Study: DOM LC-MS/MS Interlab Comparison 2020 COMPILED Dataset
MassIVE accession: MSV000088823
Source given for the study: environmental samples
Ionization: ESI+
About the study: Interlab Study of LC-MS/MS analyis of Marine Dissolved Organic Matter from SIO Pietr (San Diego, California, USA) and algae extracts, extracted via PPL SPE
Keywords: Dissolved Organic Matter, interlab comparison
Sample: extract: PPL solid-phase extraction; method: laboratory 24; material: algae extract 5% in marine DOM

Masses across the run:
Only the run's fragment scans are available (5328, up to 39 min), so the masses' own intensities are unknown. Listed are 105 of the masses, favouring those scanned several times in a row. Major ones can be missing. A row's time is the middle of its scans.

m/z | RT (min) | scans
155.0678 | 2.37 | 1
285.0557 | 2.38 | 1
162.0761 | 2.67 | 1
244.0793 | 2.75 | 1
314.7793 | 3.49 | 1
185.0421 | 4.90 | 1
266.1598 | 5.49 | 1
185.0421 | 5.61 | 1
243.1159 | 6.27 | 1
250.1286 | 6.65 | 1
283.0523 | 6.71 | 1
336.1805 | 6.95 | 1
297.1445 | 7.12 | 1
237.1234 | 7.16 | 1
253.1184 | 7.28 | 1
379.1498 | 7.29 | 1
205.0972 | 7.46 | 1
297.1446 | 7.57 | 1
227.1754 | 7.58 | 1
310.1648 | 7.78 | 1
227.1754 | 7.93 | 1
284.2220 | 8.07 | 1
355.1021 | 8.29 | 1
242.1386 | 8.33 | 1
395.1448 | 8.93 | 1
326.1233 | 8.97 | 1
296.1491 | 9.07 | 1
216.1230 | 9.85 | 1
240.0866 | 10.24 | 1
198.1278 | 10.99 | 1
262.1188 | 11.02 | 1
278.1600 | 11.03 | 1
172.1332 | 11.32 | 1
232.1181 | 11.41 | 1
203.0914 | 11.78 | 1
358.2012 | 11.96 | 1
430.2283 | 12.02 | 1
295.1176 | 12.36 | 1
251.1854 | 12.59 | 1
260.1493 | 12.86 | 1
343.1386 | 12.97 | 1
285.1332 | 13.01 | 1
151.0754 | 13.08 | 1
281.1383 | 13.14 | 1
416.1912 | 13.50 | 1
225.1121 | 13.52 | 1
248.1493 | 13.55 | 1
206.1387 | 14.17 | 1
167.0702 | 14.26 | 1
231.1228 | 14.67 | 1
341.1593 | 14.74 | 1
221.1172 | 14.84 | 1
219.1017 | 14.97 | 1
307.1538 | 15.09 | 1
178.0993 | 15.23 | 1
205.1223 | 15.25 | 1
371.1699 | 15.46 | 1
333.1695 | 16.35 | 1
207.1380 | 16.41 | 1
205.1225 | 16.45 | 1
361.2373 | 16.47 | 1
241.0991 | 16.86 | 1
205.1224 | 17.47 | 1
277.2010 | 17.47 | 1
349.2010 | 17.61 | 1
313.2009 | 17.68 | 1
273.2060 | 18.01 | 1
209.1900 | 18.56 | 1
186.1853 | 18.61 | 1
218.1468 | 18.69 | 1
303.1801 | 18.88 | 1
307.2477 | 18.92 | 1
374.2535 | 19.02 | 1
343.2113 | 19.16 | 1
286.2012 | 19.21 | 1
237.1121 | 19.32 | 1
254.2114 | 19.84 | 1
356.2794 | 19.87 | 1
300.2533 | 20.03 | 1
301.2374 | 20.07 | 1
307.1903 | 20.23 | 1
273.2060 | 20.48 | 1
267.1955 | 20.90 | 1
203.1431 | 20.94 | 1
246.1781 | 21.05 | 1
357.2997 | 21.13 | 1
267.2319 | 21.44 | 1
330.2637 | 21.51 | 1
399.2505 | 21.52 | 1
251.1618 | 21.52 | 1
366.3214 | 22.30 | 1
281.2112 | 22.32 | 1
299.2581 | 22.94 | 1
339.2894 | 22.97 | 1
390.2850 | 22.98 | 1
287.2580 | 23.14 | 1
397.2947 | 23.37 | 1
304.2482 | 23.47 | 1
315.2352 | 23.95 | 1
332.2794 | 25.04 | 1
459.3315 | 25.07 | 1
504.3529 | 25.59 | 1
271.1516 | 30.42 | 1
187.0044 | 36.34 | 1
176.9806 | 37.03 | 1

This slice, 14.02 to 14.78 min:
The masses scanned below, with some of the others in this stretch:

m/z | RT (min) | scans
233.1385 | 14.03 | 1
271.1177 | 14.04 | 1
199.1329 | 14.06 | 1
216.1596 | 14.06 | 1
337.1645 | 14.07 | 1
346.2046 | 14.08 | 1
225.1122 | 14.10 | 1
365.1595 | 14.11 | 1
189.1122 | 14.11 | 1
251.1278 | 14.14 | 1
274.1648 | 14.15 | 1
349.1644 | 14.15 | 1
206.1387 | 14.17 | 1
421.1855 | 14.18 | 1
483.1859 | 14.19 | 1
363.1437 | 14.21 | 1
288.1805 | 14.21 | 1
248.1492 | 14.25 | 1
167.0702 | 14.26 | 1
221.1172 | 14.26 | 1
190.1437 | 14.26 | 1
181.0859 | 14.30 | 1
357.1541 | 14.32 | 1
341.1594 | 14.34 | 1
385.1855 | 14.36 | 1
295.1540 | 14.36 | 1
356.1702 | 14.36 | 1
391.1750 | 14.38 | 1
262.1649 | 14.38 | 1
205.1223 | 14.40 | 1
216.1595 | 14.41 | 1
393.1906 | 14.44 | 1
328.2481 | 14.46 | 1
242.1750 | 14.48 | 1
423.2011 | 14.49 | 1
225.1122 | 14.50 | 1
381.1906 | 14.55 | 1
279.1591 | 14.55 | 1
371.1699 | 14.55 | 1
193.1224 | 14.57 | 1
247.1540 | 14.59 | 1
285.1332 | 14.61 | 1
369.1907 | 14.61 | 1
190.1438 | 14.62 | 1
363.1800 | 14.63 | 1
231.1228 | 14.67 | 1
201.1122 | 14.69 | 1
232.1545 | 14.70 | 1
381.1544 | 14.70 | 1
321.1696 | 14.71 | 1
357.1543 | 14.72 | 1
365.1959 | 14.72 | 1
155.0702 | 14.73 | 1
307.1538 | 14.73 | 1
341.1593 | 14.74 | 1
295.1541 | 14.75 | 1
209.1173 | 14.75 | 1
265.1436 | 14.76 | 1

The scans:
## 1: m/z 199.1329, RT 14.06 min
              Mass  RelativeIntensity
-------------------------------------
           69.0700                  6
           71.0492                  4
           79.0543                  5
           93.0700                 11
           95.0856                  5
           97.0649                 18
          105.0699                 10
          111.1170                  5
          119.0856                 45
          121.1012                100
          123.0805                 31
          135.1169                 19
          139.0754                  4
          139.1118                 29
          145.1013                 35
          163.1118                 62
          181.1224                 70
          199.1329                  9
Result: Composition C11H19O3+; not identified further. Estimated probability 1.00.
Peak formulas, by exact mass:
69.0700 C5H9+ (loss of C6H10O3)
71.0492 C4H7O+ (loss of C7H12O2)
79.0543 C6H7+ (loss of C5H12O3)
93.0700 C7H9+ (loss of C4H10O3)
95.0856 C7H11+ (loss of C4H8O3)
97.0649 C6H9O+ (loss of C5H10O2)
105.0699 C8H9+
111.1170 C8H15+ (loss of C3H4O3)
119.0856 C9H11+
121.1012 C9H13+ (loss of C2H6O3)
123.0805 C8H11O+ (loss of C3H8O2)
135.1169 C10H15+ (loss of CH2O2 + H2O)
139.0754 C8H11O2+ (loss of C3H8O)
139.1118 C9H15O+ (loss of C2H4O2)
145.1013 C11H13+ (loss of 3 H2O)
163.1118 C11H15O+ (loss of 2 H2O)
181.1224 C11H17O2+ (loss of H2O)
199.1329 precursor

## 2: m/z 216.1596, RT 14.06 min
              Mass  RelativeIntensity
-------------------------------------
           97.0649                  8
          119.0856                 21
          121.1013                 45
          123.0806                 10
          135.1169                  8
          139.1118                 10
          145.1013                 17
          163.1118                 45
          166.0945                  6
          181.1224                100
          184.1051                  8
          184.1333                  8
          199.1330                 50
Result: Ion C11H22NO3+, likely [M+NH4]+ of C11H18O3; structure open. Estimated probability 0.98.
Peak formulas, by exact mass:
97.0649 C6H9O+ (loss of C5H13NO2)
119.0856 C9H11+
121.1013 C9H13+
123.0806 C8H11O+
135.1169 C10H15+
139.1118 C9H15O+ (loss of C2H7NO2)
145.1013 C11H13+
163.1118 C11H15O+ (loss of 2 H2O + NH3)
181.1224 C11H17O2+ (loss of H2O + NH3)
184.1333 C10H18NO2+ (loss of CH4O)
199.1330 C11H19O3+ (loss of NH3)
Possible structures for C11H18O3 [M+NH4]+ (probability):
5-(6-oxoheptyl)oxolan-2-one, CC(=O)CCCCCC1CCC(=O)O1 (30%)
undecane-2,5,10-trione, CC(=O)CCCCC(=O)CCC(C)=O (12%)
CC(=O)CCCCC1OC(=O)CC1C (in silico) (4%)
none of these (54%)

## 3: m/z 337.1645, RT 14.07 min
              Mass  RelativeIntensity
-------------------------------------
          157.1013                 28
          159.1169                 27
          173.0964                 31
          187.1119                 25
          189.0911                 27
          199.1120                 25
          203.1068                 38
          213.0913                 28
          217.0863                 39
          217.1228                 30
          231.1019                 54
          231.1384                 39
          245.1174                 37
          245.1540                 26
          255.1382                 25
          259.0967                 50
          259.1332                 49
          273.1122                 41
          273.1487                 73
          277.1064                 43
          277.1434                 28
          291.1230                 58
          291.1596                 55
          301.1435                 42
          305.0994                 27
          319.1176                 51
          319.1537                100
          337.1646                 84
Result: Ion C18H25O6+, likely [M+H]+ of C18H24O6; structure open. Estimated probability 0.89.
Peak formulas, by exact mass:
157.1013 C12H13+ (loss of C6H12O6)
159.1169 C12H15+ (loss of C6H10O6)
173.0964 C12H13O+ (loss of C6H12O5)
187.1119 C13H15O+ (loss of C5H10O5)
189.0911 C12H13O2+ (loss of C6H12O4)
199.1120 C14H15O+ (loss of C4H10O5)
203.1068 C13H15O2+ (loss of C5H10O4)
217.0863 C13H13O3+ (loss of C5H12O3)
217.1228 C14H17O2+ (loss of C4H8O4)
231.1019 C14H15O3+ (loss of C4H10O3)
231.1384 C15H19O2+ (loss of C3H6O4)
245.1174 C15H17O3+ (loss of C3H8O3)
245.1540 C16H21O2+ (loss of C2H4O4)
255.1382 C17H19O2+
259.0967 C15H15O4+
259.1332 C16H19O3+ (loss of C2H6O3)
273.1122 C16H17O4+
273.1487 C17H21O3+ (loss of CH2O2 + H2O)
277.1064 C15H17O5+ (loss of C3H8O)
277.1434 C16H21O4+ (loss of C2H4O2)
291.1230 C16H19O5+ (loss of C2H6O)
291.1596 C17H23O4+ (loss of CH2O2)
301.1435 C18H21O4+ (loss of 2 H2O)
319.1537 C18H23O5+ (loss of H2O)
337.1646 precursor

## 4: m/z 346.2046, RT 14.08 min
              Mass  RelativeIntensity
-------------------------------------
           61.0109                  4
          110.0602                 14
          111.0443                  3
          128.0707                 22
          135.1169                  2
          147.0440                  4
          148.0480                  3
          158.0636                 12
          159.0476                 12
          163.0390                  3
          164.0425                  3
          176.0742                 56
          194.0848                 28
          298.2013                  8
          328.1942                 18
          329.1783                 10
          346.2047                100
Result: Tentative composition C17H32NO4S+. Estimated probability 0.87.
Peak formulas, by exact mass:
61.0109 C2H5S+
110.0602 C6H8NO+
111.0443 C6H7O2+
128.0707 C6H10NO2+
135.1169 C10H15+
147.0440 C9H7O2+
158.0636 C7H12NOS+ (loss of C10H20O3)
159.0476 C7H11O2S+ (loss of C10H21NO2)
163.0390 C9H7O3+
176.0742 C7H14NO2S+ (loss of C10H18O2)
194.0848 C7H16NO3S+ (loss of C10H16O)
298.2013 C16H28NO4+ (loss of CH4S)
328.1942 C17H30NO3S+ (loss of H2O)
329.1783 C17H29O4S+ (loss of NH3)
346.2047 precursor

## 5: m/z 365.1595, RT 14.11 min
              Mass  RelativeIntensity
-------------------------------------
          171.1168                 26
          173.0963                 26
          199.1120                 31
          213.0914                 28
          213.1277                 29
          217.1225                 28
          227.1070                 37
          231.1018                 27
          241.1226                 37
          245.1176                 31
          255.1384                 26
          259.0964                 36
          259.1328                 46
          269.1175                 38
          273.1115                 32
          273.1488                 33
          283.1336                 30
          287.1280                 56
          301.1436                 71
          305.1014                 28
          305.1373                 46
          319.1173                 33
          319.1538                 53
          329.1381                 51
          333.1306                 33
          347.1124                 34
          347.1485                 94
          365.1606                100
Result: Ion C19H25O7+, likely [M+H]+ of C19H24O7; structure open. Estimated probability 0.95.
Peak formulas, by exact mass:
171.1168 C13H15+ (loss of C6H10O7)
173.0963 C12H13O+ (loss of C7H12O6)
199.1120 C14H15O+ (loss of C5H10O6)
213.0914 C14H13O2+ (loss of C5H12O5)
213.1277 C15H17O+ (loss of C4H8O6)
217.1225 C14H17O2+ (loss of C5H8O5)
227.1070 C15H15O2+ (loss of C4H10O5)
231.1018 C14H15O3+ (loss of C5H10O4)
241.1226 C16H17O2+ (loss of C3H8O5)
245.1176 C15H17O3+ (loss of C4H8O4)
255.1384 C17H19O2+ (loss of C2H6O5)
259.0964 C15H15O4+ (loss of C4H10O3)
259.1328 C16H19O3+ (loss of C3H6O4)
269.1175 C17H17O3+
273.1115 C16H17O4+ (loss of C3H8O3)
273.1488 C17H21O3+ (loss of C2H4O4)
283.1336 C18H19O3+
287.1280 C17H19O4+ (loss of C2H6O3)
301.1436 C18H21O4+ (loss of CH2O2 + H2O)
305.1014 C16H17O6+ (loss of C3H8O)
319.1173 C17H19O6+ (loss of C2H6O)
319.1538 C18H23O5+ (loss of CH2O2)
329.1381 C19H21O5+ (loss of 2 H2O)
347.1485 C19H23O6+ (loss of H2O)
365.1606 precursor

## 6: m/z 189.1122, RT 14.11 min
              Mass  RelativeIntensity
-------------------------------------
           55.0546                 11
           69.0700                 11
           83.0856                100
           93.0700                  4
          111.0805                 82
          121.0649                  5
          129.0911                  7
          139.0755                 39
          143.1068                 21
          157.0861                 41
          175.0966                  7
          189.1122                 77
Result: Composition C9H17O4+; not identified further. Estimated probability 1.00.
Peak formulas, by exact mass:
55.0546 C4H7+ (loss of C5H10O4)
69.0700 C5H9+ (loss of C4H8O4)
83.0856 C6H11+ (loss of C3H6O4)
93.0700 C7H9+
111.0805 C7H11O+ (loss of C2H6O3)
121.0649 C8H9O+
129.0911 C7H13O2+ (loss of C2H4O2)
139.0755 C8H11O2+
143.1068 C8H15O2+ (loss of CH2O2)
157.0861 C8H13O3+ (loss of CH4O)
175.0966 C8H15O4+ (loss of CH2)
189.1122 precursor

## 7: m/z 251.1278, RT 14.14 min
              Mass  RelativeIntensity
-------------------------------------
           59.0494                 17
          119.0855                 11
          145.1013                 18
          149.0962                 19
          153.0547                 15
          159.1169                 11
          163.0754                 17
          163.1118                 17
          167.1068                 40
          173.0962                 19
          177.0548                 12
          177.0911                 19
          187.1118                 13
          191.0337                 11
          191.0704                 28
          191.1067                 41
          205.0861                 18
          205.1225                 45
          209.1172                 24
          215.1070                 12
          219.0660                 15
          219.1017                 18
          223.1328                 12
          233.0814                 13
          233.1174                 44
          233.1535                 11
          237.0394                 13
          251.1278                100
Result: Composition C14H19O4+; not identified further. Estimated probability 0.99.
Peak formulas, by exact mass:
59.0494 C3H7O+ (loss of C11H12O3)
119.0855 C9H11+ (loss of C5H8O4)
145.1013 C11H13+ (loss of C3H6O4)
149.0962 C10H13O+ (loss of C4H6O3)
153.0547 C8H9O3+ (loss of C6H10O)
159.1169 C12H15+ (loss of C2H4O4)
163.0754 C10H11O2+ (loss of C4H8O2)
163.1118 C11H15O+ (loss of C3H4O3)
167.1068 C10H15O2+ (loss of C4H4O2)
173.0962 C12H13O+ (loss of C2H6O3)
177.0548 C10H9O3+ (loss of C4H10O)
177.0911 C11H13O2+ (loss of C3H6O2)
187.1118 C13H15O+ (loss of CH2O2 + H2O)
191.0704 C11H11O3+ (loss of C3H8O)
191.1067 C12H15O2+ (loss of C2H4O2)
205.0861 C12H13O3+ (loss of C2H6O)
205.1225 C13H17O2+ (loss of CH2O2)
209.1172 C12H17O3+ (loss of C2H2O)
215.1070 C14H15O2+ (loss of 2 H2O)
219.1017 C13H15O3+ (loss of CH4O)
223.1328 C13H19O3+ (loss of CO)
233.1174 C14H17O3+ (loss of H2O)
251.1278 precursor

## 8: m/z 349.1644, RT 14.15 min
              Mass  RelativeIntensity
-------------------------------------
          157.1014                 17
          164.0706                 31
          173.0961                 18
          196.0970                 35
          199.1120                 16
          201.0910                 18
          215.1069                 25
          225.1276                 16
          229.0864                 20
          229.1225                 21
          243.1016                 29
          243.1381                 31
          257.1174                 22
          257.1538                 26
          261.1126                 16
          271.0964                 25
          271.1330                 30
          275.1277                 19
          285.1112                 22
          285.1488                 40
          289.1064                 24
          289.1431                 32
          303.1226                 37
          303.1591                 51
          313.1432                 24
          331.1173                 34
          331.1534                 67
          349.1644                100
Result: Composition C19H25O6+; not identified further. Estimated probability 1.00.
Peak formulas, by exact mass:
157.1014 C12H13+ (loss of C7H12O6)
173.0961 C12H13O+ (loss of C7H12O5)
199.1120 C14H15O+ (loss of C5H10O5)
201.0910 C13H13O2+ (loss of C6H12O4)
215.1069 C14H15O2+ (loss of C5H10O4)
225.1276 C16H17O+ (loss of C3H8O5)
229.0864 C14H13O3+ (loss of C5H12O3)
229.1225 C15H17O2+ (loss of C4H8O4)
243.1016 C15H15O3+ (loss of C4H10O3)
243.1381 C16H19O2+ (loss of C3H6O4)
257.1174 C16H17O3+ (loss of C3H8O3)
257.1538 C17H21O2+ (loss of C2H4O4)
261.1126 C15H17O4+ (loss of C4H8O2)
271.0964 C16H15O4+
271.1330 C17H19O3+ (loss of C2H6O3)
275.1277 C16H19O4+ (loss of C3H6O2)
285.1488 C18H21O3+ (loss of CH2O2 + H2O)
289.1064 C16H17O5+ (loss of C3H8O)
289.1431 C17H21O4+ (loss of C2H4O2)
303.1226 C17H19O5+ (loss of C2H6O)
303.1591 C18H23O4+ (loss of CH2O2)
313.1432 C19H21O4+ (loss of 2 H2O)
331.1534 C19H23O5+ (loss of H2O)
349.1644 precursor

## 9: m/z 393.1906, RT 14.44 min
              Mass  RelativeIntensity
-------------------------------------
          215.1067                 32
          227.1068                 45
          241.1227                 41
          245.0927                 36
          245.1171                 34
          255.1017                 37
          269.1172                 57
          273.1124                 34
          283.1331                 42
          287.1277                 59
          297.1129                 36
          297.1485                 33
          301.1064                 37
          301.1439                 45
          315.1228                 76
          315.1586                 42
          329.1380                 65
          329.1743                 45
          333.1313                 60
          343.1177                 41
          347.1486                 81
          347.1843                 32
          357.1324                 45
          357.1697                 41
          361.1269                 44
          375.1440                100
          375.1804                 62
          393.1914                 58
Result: Composition C21H29O7+; not identified further. Estimated probability 0.98.
Peak formulas, by exact mass:
215.1067 C14H15O2+ (loss of C7H14O5)
227.1068 C15H15O2+ (loss of C6H14O5)
241.1227 C16H17O2+ (loss of C5H12O5)
245.1171 C15H17O3+ (loss of C6H12O4)
273.1124 C16H17O4+ (loss of C5H12O3)
283.1331 C18H19O3+
287.1277 C17H19O4+ (loss of C4H10O3)
297.1129 C18H17O4+
297.1485 C19H21O3+
301.1439 C18H21O4+ (loss of C3H8O3)
315.1228 C18H19O5+
315.1586 C19H23O4+ (loss of C2H6O3)
329.1380 C19H21O5+
329.1743 C20H25O4+ (loss of CH2O2 + H2O)
347.1486 C19H23O6+ (loss of C2H6O)
357.1697 C21H25O5+ (loss of 2 H2O)
375.1804 C21H27O6+ (loss of H2O)
393.1914 precursor

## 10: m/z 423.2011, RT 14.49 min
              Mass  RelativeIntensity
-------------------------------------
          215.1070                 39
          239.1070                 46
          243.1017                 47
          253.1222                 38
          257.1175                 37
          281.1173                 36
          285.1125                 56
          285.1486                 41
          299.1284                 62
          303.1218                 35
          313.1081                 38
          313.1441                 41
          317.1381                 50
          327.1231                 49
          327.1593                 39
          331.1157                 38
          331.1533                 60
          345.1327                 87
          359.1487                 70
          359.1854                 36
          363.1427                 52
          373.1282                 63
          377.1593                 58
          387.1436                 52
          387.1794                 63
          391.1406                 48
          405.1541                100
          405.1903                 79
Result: Ion C22H31O8+, likely [M+H]+ of C22H30O8; structure open. Estimated probability 0.93.
Peak formulas, by exact mass:
215.1070 C14H15O2+
243.1017 C15H15O3+ (loss of C7H16O5)
257.1175 C16H17O3+ (loss of C6H14O5)
285.1486 C18H21O3+ (loss of C4H10O5)
313.1441 C19H21O4+
317.1381 C18H21O5+ (loss of C4H10O3)
327.1231 C19H19O5+
327.1593 C20H23O4+
331.1533 C19H23O5+ (loss of C3H8O3)
345.1327 C19H21O6+
359.1487 C20H23O6+
359.1854 C21H27O5+ (loss of CH2O2 + H2O)
377.1593 C20H25O7+ (loss of C2H6O)
387.1794 C22H27O6+ (loss of 2 H2O)
405.1903 C22H29O7+ (loss of H2O)

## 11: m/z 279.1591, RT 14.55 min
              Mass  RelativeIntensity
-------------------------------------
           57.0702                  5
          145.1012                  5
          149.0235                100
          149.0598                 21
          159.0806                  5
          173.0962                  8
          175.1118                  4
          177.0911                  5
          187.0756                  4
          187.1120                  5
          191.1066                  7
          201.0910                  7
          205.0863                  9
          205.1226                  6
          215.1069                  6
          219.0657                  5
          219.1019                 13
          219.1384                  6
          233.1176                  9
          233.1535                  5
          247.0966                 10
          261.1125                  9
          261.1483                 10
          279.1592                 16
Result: Ion C16H23O4+, likely [M+H]+ of C16H22O4; structure open. Estimated probability 1.00. Likely class: Benzene and substituted derivatives.
Peak formulas, by exact mass:
57.0702 C4H9+
145.1012 C11H13+ (loss of C5H10O4)
149.0235 C8H5O3+ (loss of C8H18O)
149.0598 C9H9O2+ (loss of C7H14O2)
159.0806 C11H11O+ (loss of C5H12O3)
173.0962 C12H13O+ (loss of C4H10O3)
175.1118 C12H15O+ (loss of C4H8O3)
177.0911 C11H13O2+ (loss of C5H10O2)
187.1120 C13H15O+ (loss of C3H8O3)
191.1066 C12H15O2+ (loss of C4H8O2)
201.0910 C13H13O2+
205.0863 C12H13O3+ (loss of C4H10O)
205.1226 C13H17O2+ (loss of C3H6O2)
215.1069 C14H15O2+
219.1019 C13H15O3+ (loss of C3H8O)
219.1384 C14H19O2+ (loss of C2H4O2)
233.1176 C14H17O3+ (loss of C2H6O)
233.1535 C15H21O2+ (loss of CH2O2)
261.1483 C16H21O3+ (loss of H2O)
279.1592 precursor

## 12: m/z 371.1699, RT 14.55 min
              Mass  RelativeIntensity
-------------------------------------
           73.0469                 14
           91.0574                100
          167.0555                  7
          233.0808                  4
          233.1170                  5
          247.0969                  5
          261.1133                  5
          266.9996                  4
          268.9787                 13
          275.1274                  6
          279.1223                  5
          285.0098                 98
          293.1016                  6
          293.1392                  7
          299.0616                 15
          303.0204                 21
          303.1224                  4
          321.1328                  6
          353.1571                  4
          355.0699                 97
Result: Likely siloxane background ion. Estimated probability 0.95.

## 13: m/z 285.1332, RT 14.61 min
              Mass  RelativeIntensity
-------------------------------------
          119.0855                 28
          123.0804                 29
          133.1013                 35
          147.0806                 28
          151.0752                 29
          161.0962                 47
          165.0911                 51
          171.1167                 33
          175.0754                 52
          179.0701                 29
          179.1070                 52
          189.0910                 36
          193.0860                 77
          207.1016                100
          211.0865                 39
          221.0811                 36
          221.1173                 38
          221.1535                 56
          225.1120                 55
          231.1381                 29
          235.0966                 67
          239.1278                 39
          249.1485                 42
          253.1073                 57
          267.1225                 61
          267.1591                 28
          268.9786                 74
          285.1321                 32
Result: Ion C14H21O6+, likely [M+H]+ of C14H20O6; structure open. Estimated probability 0.86.
Peak formulas, by exact mass:
119.0855 C9H11+ (loss of C5H10O6)
123.0804 C8H11O+ (loss of C6H10O5)
133.1013 C10H13+ (loss of C4H8O6)
147.0806 C10H11O+ (loss of C4H10O5)
151.0752 C9H11O2+ (loss of C5H10O4)
161.0962 C11H13O+ (loss of C3H8O5)
165.0911 C10H13O2+ (loss of C4H8O4)
171.1167 C13H15+
175.0754 C11H11O2+
179.0701 C10H11O3+ (loss of C4H10O3)
179.1070 C11H15O2+ (loss of C3H6O4)
189.0910 C12H13O2+
193.0860 C11H13O3+ (loss of C3H8O3)
207.1016 C12H15O3+ (loss of C2H6O3)
221.0811 C12H13O4+
221.1173 C13H17O3+ (loss of CH2O2 + H2O)
225.1120 C12H17O4+ (loss of C2H4O2)
235.0966 C13H15O4+
239.1278 C13H19O4+ (loss of CH2O2)
253.1073 C13H17O5+ (loss of CH4O)
267.1225 C14H19O5+ (loss of H2O)
285.1321 precursor

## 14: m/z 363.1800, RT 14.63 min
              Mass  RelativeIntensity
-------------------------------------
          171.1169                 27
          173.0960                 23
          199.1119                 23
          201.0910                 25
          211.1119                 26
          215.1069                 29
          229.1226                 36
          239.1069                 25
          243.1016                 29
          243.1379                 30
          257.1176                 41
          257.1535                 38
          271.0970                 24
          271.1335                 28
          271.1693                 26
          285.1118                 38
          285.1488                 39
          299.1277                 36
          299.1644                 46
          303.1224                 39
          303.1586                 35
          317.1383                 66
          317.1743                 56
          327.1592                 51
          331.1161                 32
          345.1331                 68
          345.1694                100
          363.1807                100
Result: Ion C20H27O6+, likely [M+H]+ of C20H26O6; structure open. Estimated probability 0.87.
Peak formulas, by exact mass:
171.1169 C13H15+ (loss of C7H12O6)
173.0960 C12H13O+ (loss of C8H14O5)
199.1119 C14H15O+ (loss of C6H12O5)
201.0910 C13H13O2+ (loss of C7H14O4)
211.1119 C15H15O+ (loss of C5H12O5)
215.1069 C14H15O2+ (loss of C6H12O4)
229.1226 C15H17O2+ (loss of C5H10O4)
243.1016 C15H15O3+ (loss of C5H12O3)
243.1379 C16H19O2+ (loss of C4H8O4)
257.1176 C16H17O3+ (loss of C4H10O3)
257.1535 C17H21O2+ (loss of C3H6O4)
271.1335 C17H19O3+ (loss of C3H8O3)
271.1693 C18H23O2+ (loss of C2H4O4)
285.1118 C17H17O4+
285.1488 C18H21O3+ (loss of C2H6O3)
299.1277 C18H19O4+
299.1644 C19H23O3+ (loss of CH2O2 + H2O)
303.1224 C17H19O5+ (loss of C3H8O)
303.1586 C18H23O4+ (loss of C2H4O2)
317.1383 C18H21O5+ (loss of C2H6O)
317.1743 C19H25O4+ (loss of CH2O2)
327.1592 C20H23O4+ (loss of 2 H2O)
345.1694 C20H25O5+ (loss of H2O)
363.1807 precursor

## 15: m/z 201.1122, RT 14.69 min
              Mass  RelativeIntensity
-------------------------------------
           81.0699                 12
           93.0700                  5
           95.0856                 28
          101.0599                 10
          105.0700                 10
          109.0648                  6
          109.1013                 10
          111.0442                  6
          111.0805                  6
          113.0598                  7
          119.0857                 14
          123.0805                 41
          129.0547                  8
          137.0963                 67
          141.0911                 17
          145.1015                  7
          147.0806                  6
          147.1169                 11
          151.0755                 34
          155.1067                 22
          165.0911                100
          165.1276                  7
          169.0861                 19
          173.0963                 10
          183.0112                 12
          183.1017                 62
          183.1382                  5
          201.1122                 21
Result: Composition C10H17O4+; not identified further. Estimated probability 0.99.
Peak formulas, by exact mass:
81.0699 C6H9+ (loss of C4H8O4)
93.0700 C7H9+ (loss of C3H8O4)
95.0856 C7H11+ (loss of C3H6O4)
101.0599 C5H9O2+ (loss of C5H8O2)
105.0700 C8H9+
109.0648 C7H9O+ (loss of C3H8O3)
109.1013 C8H13+ (loss of C2H4O4)
111.0442 C6H7O2+ (loss of C4H10O2)
111.0805 C7H11O+ (loss of C3H6O3)
113.0598 C6H9O2+ (loss of C4H8O2)
119.0857 C9H11+
123.0805 C8H11O+ (loss of C2H6O3)
129.0547 C6H9O3+ (loss of C4H8O)
137.0963 C9H13O+ (loss of CH2O2 + H2O)
141.0911 C8H13O2+ (loss of C2H4O2)
147.0806 C10H11O+ (loss of 3 H2O)
151.0755 C9H11O2+
155.1067 C9H15O2+ (loss of CH2O2)
165.0911 C10H13O2+ (loss of 2 H2O)
169.0861 C9H13O3+ (loss of CH4O)
183.1017 C10H15O3+ (loss of H2O)
201.1122 precursor

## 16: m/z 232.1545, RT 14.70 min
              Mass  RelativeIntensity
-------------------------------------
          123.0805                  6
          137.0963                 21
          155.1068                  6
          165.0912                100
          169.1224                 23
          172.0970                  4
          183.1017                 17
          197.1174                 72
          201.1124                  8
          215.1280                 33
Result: Composition C11H22NO4+; not identified further. Estimated probability 1.00.
Peak formulas, by exact mass:
123.0805 C8H11O+
137.0963 C9H13O+
155.1068 C9H15O2+ (loss of C2H7NO2)
165.0912 C10H13O2+
169.1224 C10H17O2+ (loss of CH5NO2)
172.0970 C8H14NO3+ (loss of C3H8O)
183.1017 C10H15O3+
197.1174 C11H17O3+ (loss of H2O + NH3)
201.1124 C10H17O4+ (loss of CH5N)
215.1280 C11H19O4+ (loss of NH3)

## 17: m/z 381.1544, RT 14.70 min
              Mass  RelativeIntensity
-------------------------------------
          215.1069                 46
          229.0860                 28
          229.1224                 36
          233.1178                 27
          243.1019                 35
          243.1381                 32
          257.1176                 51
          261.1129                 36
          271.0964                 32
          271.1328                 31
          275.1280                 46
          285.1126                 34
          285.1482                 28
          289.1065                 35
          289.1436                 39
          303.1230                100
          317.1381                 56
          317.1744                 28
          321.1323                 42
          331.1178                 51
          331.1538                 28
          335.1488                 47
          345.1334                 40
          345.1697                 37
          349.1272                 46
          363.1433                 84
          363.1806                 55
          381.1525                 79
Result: Ion C19H25O8+, likely [M+H]+ of C19H24O8; structure open. Estimated probability 0.91.
Peak formulas, by exact mass:
215.1069 C14H15O2+ (loss of C5H10O6)
229.0860 C14H13O3+ (loss of C5H12O5)
229.1224 C15H17O2+ (loss of C4H8O6)
233.1178 C14H17O3+ (loss of C5H8O5)
243.1019 C15H15O3+ (loss of C4H10O5)
243.1381 C16H19O2+ (loss of C3H6O6)
257.1176 C16H17O3+ (loss of C3H8O5)
261.1129 C15H17O4+ (loss of C4H8O4)
271.0964 C16H15O4+
271.1328 C17H19O3+ (loss of C2H6O5)
275.1280 C16H19O4+ (loss of C3H6O4)
285.1126 C17H17O4+
285.1482 C18H21O3+ (loss of CH4O5)
289.1065 C16H17O5+ (loss of C3H8O3)
289.1436 C17H21O4+ (loss of C2H4O4)
303.1230 C17H19O5+ (loss of C2H6O3)
317.1381 C18H21O5+ (loss of CH2O2 + H2O)
331.1178 C18H19O6+
335.1488 C18H23O6+ (loss of CH2O2)
345.1334 C19H21O6+ (loss of 2 H2O)
363.1433 C19H23O7+ (loss of H2O)
381.1525 precursor

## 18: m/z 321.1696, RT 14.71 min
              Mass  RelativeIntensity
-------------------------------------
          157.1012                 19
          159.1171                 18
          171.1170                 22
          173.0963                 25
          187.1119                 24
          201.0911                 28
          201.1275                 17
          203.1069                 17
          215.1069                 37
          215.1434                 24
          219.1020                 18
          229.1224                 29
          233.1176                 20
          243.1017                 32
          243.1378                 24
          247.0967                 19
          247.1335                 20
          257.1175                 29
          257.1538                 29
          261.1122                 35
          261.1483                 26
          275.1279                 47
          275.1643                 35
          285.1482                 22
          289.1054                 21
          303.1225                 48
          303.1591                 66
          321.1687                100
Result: Tentative composition C18H25O5+. A better scan would help confirm this. Estimated probability 0.74.
Peak formulas, by exact mass:
157.1012 C12H13+ (loss of C6H12O5)
159.1171 C12H15+ (loss of C6H10O5)
171.1170 C13H15+ (loss of C5H10O5)
173.0963 C12H13O+ (loss of C6H12O4)
187.1119 C13H15O+ (loss of C5H10O4)
201.0911 C13H13O2+ (loss of C5H12O3)
201.1275 C14H17O+ (loss of C4H8O4)
203.1069 C13H15O2+ (loss of C5H10O3)
215.1069 C14H15O2+ (loss of C4H10O3)
215.1434 C15H19O+ (loss of C3H6O4)
219.1020 C13H15O3+ (loss of C5H10O2)
229.1224 C15H17O2+ (loss of C3H8O3)
233.1176 C14H17O3+ (loss of C4H8O2)
243.1017 C15H15O3+
243.1378 C16H19O2+ (loss of C2H6O3)
247.0967 C14H15O4+ (loss of C4H10O)
247.1335 C15H19O3+ (loss of C3H6O2)
257.1175 C16H17O3+
257.1538 C17H21O2+ (loss of CH2O2 + H2O)
261.1122 C15H17O4+ (loss of C3H8O)
261.1483 C16H21O3+ (loss of C2H4O2)
275.1279 C16H19O4+ (loss of C2H6O)
275.1643 C17H23O3+ (loss of CH2O2)
285.1482 C18H21O3+ (loss of 2 H2O)
303.1591 C18H23O4+ (loss of H2O)
321.1687 precursor

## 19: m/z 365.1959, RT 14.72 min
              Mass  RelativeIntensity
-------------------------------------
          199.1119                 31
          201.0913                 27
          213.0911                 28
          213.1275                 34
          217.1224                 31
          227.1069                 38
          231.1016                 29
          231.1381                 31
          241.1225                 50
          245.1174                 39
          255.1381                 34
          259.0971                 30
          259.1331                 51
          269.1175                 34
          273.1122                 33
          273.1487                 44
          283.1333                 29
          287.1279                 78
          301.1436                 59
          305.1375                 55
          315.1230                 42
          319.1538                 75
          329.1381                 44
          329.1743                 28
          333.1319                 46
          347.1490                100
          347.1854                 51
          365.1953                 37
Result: Composition C20H29O6+; not identified further. Estimated probability 0.99.
Peak formulas, by exact mass:
199.1119 C14H15O+ (loss of C6H14O5)
201.0913 C13H13O2+ (loss of C7H16O4)
213.1275 C15H17O+ (loss of C5H12O5)
217.1224 C14H17O2+ (loss of C6H12O4)
231.1016 C14H15O3+ (loss of C6H14O3)
231.1381 C15H19O2+ (loss of C5H10O4)
245.1174 C15H17O3+ (loss of C5H12O3)
255.1381 C17H19O2+
259.1331 C16H19O3+ (loss of C4H10O3)
269.1175 C17H17O3+
273.1487 C17H21O3+ (loss of C3H8O3)
283.1333 C18H19O3+
287.1279 C17H19O4+
301.1436 C18H21O4+
319.1538 C18H23O5+ (loss of C2H6O)
329.1743 C20H25O4+ (loss of 2 H2O)
347.1854 C20H27O5+ (loss of H2O)
365.1953 precursor

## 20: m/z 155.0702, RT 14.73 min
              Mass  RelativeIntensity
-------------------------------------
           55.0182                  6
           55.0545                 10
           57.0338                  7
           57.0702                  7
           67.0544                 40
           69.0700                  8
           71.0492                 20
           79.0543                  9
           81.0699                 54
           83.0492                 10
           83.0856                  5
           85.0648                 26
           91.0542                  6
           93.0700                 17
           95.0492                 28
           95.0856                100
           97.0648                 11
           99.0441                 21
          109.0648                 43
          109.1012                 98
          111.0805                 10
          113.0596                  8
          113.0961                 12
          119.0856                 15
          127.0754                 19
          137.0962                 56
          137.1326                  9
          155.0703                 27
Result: Composition C8H11O3+; not identified further. Estimated probability 1.00.
Peak formulas, by exact mass:
55.0182 C3H3O+ (loss of C5H8O2)
55.0545 C4H7+ (loss of C4H4O3)
57.0338 C3H5O+ (loss of C5H6O2)
57.0702 C4H9+ (loss of C4H2O3)
67.0544 C5H7+ (loss of C3H4O3)
69.0700 C5H9+ (loss of C3H2O3)
71.0492 C4H7O+ (loss of C4H4O2)
79.0543 C6H7+ (loss of C2H4O3)
81.0699 C6H9+ (loss of C2H2O3)
83.0492 C5H7O+ (loss of C3H4O2)
83.0856 C6H11+ (loss of C2O3)
85.0648 C5H9O+ (loss of C3H2O2)
91.0542 C7H7+ (loss of CH2O2 + H2O)
93.0700 C7H9+ (loss of CH2O3)
95.0492 C6H7O+ (loss of C2H4O2)
97.0648 C6H9O+ (loss of C2H2O2)
99.0441 C5H7O2+ (loss of C3H4O)
109.0648 C7H9O+ (loss of CH2O2)
111.0805 C7H11O+ (loss of CO2)
113.0596 C6H9O2+ (loss of C2H2O)
127.0754 C7H11O2+ (loss of CO)
155.0703 precursor

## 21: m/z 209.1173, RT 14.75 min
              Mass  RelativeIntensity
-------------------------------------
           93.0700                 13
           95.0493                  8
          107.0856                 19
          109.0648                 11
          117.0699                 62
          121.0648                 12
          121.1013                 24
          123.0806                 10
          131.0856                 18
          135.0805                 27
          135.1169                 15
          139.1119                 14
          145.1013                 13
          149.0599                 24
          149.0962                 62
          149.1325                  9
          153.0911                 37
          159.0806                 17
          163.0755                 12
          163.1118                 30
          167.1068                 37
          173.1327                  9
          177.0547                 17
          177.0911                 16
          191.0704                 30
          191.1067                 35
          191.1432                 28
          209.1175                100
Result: Composition C12H17O3+; not identified further. Estimated probability 1.00.
Peak formulas, by exact mass:
93.0700 C7H9+ (loss of C5H8O3)
95.0493 C6H7O+ (loss of C6H10O2)
107.0856 C8H11+ (loss of C4H6O3)
109.0648 C7H9O+ (loss of C5H8O2)
117.0699 C9H9+ (loss of C3H8O3)
121.0648 C8H9O+ (loss of C4H8O2)
121.1013 C9H13+ (loss of C3H4O3)
123.0806 C8H11O+ (loss of C4H6O2)
131.0856 C10H11+ (loss of C2H6O3)
135.0805 C9H11O+ (loss of C3H6O2)
135.1169 C10H15+ (loss of C2H2O3)
139.1119 C9H15O+ (loss of C3H2O2)
145.1013 C11H13+ (loss of CH2O2 + H2O)
149.0599 C9H9O2+ (loss of C3H8O)
149.0962 C10H13O+ (loss of C2H4O2)
153.0911 C9H13O2+ (loss of C3H4O)
159.0806 C11H11O+
163.0755 C10H11O2+ (loss of C2H6O)
163.1118 C11H15O+ (loss of CH2O2)
167.1068 C10H15O2+ (loss of C2H2O)
177.0911 C11H13O2+ (loss of CH4O)
191.1067 C12H15O2+ (loss of H2O)
209.1175 precursor

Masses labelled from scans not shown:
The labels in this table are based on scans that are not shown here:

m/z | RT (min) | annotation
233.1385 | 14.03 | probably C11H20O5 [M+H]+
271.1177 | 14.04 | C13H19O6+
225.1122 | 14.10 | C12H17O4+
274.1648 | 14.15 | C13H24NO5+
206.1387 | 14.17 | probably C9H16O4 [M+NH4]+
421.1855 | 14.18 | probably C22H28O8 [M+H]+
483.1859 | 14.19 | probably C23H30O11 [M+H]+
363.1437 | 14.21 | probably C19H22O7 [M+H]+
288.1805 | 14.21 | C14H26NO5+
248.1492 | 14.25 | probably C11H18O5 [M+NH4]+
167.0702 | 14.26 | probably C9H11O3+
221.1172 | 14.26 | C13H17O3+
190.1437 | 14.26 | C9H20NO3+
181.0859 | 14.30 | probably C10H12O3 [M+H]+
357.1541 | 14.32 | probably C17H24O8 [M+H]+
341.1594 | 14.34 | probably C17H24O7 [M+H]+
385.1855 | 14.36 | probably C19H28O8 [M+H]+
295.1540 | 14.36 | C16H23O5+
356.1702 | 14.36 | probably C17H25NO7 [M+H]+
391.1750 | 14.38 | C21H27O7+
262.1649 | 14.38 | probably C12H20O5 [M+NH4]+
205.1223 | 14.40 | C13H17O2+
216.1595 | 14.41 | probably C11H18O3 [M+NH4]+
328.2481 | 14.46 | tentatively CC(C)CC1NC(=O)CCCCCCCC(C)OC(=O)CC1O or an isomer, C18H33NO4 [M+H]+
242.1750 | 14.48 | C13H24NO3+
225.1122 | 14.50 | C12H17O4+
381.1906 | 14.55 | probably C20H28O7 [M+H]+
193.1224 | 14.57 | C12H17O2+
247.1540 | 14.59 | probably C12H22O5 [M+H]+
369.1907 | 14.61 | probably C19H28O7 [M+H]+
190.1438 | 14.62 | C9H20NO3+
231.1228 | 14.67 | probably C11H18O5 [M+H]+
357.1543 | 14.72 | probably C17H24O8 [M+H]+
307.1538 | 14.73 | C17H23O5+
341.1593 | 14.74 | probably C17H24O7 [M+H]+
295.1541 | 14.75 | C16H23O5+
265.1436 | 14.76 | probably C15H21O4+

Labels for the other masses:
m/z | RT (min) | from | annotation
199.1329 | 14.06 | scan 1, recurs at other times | C11H19O3+ (perhaps background, or a peak's tail)
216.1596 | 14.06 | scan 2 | probably C11H18O3 [M+NH4]+
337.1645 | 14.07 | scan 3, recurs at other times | probably C18H24O6 [M+H]+ (perhaps background, or a peak's tail)
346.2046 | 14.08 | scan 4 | tentatively C17H32NO4S+
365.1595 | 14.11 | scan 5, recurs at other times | probably C19H24O7 [M+H]+ (perhaps background, or a peak's tail)
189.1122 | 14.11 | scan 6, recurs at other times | C9H17O4+ (perhaps background, or a peak's tail)
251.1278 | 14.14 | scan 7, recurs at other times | C14H19O4+ (perhaps background, or a peak's tail)
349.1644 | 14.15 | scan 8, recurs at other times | C19H25O6+ (perhaps background, or a peak's tail)
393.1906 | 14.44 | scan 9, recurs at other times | C21H29O7+ (perhaps background, or a peak's tail)
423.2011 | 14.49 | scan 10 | probably C22H30O8 [M+H]+
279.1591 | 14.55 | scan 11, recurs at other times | probably C16H22O4 [M+H]+ (perhaps background, or a peak's tail)
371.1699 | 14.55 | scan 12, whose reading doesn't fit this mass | not assigned
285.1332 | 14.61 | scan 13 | probably C14H20O6 [M+H]+
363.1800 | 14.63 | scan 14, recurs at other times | probably C20H26O6 [M+H]+ (perhaps background, or a peak's tail)
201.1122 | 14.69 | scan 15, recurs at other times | C10H17O4+ (perhaps background, or a peak's tail)
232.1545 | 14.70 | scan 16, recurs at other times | C11H22NO4+ (perhaps background, or a peak's tail)
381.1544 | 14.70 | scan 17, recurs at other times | probably C19H24O8 [M+H]+ (perhaps background, or a peak's tail)
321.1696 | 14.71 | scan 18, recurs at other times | tentatively C18H25O5+ (perhaps background, or a peak's tail)
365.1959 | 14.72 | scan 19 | C20H29O6+
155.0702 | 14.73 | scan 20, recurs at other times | C8H11O3+ (perhaps background, or a peak's tail)
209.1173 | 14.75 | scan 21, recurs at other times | C12H17O3+ (perhaps background, or a peak's tail)